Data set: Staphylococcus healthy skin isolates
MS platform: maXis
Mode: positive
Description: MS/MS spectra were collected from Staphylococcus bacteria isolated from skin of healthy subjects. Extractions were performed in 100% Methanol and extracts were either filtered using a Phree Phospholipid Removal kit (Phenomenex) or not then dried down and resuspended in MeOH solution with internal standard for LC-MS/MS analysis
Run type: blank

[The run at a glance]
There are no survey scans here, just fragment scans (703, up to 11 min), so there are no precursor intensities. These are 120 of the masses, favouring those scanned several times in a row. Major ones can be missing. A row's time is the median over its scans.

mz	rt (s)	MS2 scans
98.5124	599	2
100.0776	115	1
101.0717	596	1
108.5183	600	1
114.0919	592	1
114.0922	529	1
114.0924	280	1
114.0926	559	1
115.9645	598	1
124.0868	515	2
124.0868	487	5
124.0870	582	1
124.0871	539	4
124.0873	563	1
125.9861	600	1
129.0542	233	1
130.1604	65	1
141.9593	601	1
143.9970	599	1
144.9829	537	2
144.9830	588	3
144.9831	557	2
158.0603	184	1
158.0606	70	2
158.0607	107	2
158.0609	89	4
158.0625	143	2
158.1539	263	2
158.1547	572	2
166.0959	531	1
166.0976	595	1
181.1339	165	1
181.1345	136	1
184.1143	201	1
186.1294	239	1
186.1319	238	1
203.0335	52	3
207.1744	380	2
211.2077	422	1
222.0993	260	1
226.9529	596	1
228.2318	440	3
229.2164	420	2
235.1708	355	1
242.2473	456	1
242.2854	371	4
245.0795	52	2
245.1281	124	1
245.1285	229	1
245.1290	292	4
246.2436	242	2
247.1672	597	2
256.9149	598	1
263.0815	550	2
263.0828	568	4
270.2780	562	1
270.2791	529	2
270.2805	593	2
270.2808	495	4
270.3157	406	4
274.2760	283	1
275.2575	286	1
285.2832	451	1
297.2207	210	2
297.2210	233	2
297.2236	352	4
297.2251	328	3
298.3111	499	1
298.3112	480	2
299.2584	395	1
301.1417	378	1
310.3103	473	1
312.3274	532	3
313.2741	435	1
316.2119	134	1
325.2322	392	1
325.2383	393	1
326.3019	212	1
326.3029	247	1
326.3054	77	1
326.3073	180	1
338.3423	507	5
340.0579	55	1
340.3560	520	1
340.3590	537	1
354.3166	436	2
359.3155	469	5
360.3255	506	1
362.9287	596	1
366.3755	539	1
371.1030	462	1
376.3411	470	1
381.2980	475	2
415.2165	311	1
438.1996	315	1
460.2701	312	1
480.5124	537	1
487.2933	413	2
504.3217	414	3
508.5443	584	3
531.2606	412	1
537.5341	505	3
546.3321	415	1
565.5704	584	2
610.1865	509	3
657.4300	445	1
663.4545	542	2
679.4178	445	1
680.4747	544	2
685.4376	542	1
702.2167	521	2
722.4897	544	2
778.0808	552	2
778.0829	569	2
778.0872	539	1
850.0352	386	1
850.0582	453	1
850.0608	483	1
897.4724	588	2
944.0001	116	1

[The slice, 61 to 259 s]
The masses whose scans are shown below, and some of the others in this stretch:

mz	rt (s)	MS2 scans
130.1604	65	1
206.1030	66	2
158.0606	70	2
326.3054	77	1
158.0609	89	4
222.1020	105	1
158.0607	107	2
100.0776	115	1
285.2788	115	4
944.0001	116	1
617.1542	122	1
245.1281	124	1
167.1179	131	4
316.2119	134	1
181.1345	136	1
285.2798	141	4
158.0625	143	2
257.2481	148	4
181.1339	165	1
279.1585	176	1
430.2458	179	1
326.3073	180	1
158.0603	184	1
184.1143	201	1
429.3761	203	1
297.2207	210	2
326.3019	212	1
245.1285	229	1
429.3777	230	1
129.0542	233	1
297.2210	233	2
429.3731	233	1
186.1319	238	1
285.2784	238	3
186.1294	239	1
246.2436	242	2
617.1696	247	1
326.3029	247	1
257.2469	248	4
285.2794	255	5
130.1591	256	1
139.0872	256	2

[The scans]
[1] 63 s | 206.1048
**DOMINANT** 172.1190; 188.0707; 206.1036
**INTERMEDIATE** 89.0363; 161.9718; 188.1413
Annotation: Best ion formula, uncertain: C9H20NS2+. A better scan would help confirm this.

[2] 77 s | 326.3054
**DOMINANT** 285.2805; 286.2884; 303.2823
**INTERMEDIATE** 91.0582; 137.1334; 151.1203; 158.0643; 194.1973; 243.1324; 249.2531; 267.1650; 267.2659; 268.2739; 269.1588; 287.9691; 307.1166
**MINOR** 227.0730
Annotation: Composition C20H40NO2+; not identified further. (p = 0.93).
Peak assignments:
285.2805 C18H37O2+
267.2659 C18H35O+
137.1334 C10H17+

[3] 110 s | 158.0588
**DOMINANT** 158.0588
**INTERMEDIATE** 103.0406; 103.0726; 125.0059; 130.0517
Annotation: Best ion formula, uncertain: C8H9NNaO+. Another ion of the same compound would help confirm this.

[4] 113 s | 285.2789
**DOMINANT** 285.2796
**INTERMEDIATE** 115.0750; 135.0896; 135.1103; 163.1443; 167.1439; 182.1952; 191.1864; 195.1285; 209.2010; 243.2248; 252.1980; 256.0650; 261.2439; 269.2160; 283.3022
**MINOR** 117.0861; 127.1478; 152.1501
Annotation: Best ion formula, uncertain: C18H37O2+. A better scan would help confirm this.

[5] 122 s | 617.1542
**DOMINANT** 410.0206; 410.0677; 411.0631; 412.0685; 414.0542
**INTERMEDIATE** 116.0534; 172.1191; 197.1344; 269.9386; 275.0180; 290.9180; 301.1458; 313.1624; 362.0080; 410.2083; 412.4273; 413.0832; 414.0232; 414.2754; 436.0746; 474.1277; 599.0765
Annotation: No confident formula. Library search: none.

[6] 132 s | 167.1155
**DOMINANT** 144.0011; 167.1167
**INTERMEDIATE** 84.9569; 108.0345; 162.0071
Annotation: Best ion formula, uncertain: C9H15N2O+. A better scan would help confirm this.

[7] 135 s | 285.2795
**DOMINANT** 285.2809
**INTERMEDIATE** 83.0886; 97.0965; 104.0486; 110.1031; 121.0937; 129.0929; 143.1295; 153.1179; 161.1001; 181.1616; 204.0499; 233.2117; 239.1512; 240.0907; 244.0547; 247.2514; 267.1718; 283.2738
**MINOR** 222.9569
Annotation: Best ion formula, uncertain: C18H37O2+. A better scan would help confirm this.

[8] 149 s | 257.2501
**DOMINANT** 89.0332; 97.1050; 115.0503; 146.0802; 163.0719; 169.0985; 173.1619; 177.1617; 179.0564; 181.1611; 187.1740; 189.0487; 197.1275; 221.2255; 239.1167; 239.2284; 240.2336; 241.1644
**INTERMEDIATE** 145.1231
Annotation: Best ion formula, uncertain: C16H33O2+. A better scan would help confirm this. Much of the strong signal is not assigned to this ion.

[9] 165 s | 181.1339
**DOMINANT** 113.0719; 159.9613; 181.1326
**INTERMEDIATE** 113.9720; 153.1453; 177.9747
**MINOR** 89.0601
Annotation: Neutral losses: C5H8 to 113.0719. Fragments with one fitting formula: 113.0719 C5H9N2O+. No confident formula. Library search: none.

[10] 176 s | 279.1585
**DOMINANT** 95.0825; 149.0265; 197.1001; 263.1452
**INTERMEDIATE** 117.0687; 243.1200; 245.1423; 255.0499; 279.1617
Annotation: Likely formula C16H22O4 ([M+H]+, ion C16H23O4+). Much of the strong signal is not assigned to this ion.

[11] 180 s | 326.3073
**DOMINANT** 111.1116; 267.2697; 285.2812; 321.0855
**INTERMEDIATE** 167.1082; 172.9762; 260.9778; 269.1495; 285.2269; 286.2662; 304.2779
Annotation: Best ion formula, uncertain: C20H40NO2+. (p = 0.66).
Peak assignments:
285.2812 C18H37O2+
267.2697 C18H35O+
167.1082 C10H15O2+

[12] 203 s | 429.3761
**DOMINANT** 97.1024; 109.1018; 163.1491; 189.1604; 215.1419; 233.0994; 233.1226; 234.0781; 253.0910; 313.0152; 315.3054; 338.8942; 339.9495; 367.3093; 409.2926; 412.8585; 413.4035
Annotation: Fragments with one fitting formula: 163.1491 C12H19+, 109.1018 C8H13+, 97.1024 C7H13+. No confident formula. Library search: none.

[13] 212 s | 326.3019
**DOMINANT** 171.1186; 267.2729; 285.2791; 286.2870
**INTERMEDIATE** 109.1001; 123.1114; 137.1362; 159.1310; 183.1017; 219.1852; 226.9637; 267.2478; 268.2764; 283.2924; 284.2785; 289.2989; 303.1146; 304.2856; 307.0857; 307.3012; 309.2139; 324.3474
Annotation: Best ion formula, uncertain: C20H40NO2+. Much of the strong signal is not assigned to this ion.

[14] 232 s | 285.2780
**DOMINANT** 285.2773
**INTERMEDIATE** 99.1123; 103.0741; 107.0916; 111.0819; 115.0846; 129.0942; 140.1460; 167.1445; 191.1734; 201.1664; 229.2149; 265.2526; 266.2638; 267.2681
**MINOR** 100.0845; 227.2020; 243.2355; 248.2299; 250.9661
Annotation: Best ion formula, uncertain: C18H37O2+.

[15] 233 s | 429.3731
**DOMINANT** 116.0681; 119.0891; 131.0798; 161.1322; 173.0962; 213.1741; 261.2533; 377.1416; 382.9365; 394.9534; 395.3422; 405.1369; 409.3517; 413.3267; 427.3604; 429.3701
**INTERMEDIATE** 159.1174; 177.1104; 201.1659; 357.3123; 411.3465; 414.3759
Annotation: Fragments with one fitting formula: 131.0798 C5H11N2O2+. No confident formula. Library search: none.

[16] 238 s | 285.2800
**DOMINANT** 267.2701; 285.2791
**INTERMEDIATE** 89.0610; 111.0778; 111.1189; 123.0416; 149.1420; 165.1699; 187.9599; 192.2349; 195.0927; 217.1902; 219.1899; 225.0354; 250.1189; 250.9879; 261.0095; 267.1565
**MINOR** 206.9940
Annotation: Best ion formula, uncertain: C18H37O2+. A better scan would help confirm this.

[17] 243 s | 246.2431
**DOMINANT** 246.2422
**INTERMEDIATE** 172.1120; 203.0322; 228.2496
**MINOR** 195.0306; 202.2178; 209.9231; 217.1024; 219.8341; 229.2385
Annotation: Best ion formula, uncertain: C14H32NO2+. A better scan would help confirm this.

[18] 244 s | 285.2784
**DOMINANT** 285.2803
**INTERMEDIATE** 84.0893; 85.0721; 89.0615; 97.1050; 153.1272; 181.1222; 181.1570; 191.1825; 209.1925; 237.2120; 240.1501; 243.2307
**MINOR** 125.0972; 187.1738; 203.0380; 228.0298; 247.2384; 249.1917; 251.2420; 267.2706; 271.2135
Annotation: Best ion formula, uncertain: C18H37O2+. A better scan would help confirm this.

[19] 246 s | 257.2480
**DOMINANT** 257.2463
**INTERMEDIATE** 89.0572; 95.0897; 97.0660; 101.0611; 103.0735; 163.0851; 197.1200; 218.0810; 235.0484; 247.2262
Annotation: Best ion formula, uncertain: C16H33O2+.

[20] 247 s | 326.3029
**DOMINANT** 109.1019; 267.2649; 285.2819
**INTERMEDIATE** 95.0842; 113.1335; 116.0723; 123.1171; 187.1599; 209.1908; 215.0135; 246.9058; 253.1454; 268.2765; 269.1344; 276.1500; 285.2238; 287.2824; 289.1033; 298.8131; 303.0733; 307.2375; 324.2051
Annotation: Best ion formula, uncertain: C20H40NO2+. Much of the strong signal is not assigned to this ion.

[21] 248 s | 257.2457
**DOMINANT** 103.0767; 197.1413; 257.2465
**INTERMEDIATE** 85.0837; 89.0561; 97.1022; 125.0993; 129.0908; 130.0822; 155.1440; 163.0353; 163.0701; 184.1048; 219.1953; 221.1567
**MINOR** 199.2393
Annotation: Best ion formula, uncertain: C16H33O2+. A better scan would help confirm this.

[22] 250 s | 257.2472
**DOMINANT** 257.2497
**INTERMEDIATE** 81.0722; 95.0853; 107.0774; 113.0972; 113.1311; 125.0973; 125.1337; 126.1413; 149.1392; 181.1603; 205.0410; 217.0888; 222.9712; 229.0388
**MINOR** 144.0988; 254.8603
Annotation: Best ion formula, uncertain: C16H33O2+.

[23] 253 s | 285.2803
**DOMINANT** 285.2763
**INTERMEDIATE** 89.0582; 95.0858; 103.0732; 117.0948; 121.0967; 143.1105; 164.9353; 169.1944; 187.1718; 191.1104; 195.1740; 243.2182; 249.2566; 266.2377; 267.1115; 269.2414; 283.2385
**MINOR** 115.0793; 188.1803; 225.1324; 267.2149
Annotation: Fragments with one fitting formula: 169.1944 C12H25+, 89.0582 C4H9O2+. Often a marker: 89.0582 (polyethylene glycol unit); isomers are possible. No confident formula. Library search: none.

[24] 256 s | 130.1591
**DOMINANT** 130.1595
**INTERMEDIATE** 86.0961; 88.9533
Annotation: Best ion formula, uncertain: C8H20N+. (p = 0.80).
Peak assignments:
130.1595 precursor
86.0961 C5H12N+

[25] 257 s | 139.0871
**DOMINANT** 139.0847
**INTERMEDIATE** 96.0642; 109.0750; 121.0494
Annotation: Composition C7H11N2O+; not identified further. A better scan would help confirm this.

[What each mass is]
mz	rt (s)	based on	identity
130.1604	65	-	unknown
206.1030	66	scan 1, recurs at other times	tentatively C9H20NS2+ (perhaps background, or a peak's tail)
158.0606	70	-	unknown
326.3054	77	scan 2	C20H40NO2+
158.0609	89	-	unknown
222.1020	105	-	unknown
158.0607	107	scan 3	tentatively C8H9NNaO+
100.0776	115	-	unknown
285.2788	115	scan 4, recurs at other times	tentatively C18H37O2+ (perhaps background, or a peak's tail)
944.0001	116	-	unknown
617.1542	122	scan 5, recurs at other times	unknown (perhaps background, or a peak's tail)
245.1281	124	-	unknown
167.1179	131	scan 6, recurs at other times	tentatively C9H15N2O+ (perhaps background, or a peak's tail)
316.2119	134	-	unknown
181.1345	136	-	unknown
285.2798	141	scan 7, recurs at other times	tentatively C18H37O2+ (perhaps background, or a peak's tail)
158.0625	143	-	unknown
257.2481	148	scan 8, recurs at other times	tentatively C16H33O2+ (the spectrum may be mixed) (perhaps background, or a peak's tail)
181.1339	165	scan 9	unknown
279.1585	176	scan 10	probably C16H22O4 [M+H]+ (the spectrum may be mixed)
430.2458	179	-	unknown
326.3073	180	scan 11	tentatively C20H40NO2+
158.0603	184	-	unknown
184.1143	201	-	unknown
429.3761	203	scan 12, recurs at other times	unknown (perhaps background, or a peak's tail)
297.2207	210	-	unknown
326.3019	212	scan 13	tentatively C20H40NO2+ (the spectrum may be mixed)
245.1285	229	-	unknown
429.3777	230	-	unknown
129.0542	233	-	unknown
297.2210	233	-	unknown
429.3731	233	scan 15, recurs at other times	unknown (perhaps background, or a peak's tail)
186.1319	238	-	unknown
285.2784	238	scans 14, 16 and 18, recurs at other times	tentatively C18H37O2+ (perhaps background, or a peak's tail)
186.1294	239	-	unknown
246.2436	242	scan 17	tentatively C14H32NO2+
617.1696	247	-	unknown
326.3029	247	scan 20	tentatively C20H40NO2+ (the spectrum may be mixed)
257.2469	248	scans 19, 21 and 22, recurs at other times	tentatively C16H33O2+ (perhaps background, or a peak's tail)
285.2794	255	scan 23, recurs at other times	unknown (perhaps background, or a peak's tail)
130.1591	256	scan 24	tentatively C8H20N+
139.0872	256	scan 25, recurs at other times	probably C7H11N2O+ (perhaps background, or a peak's tail)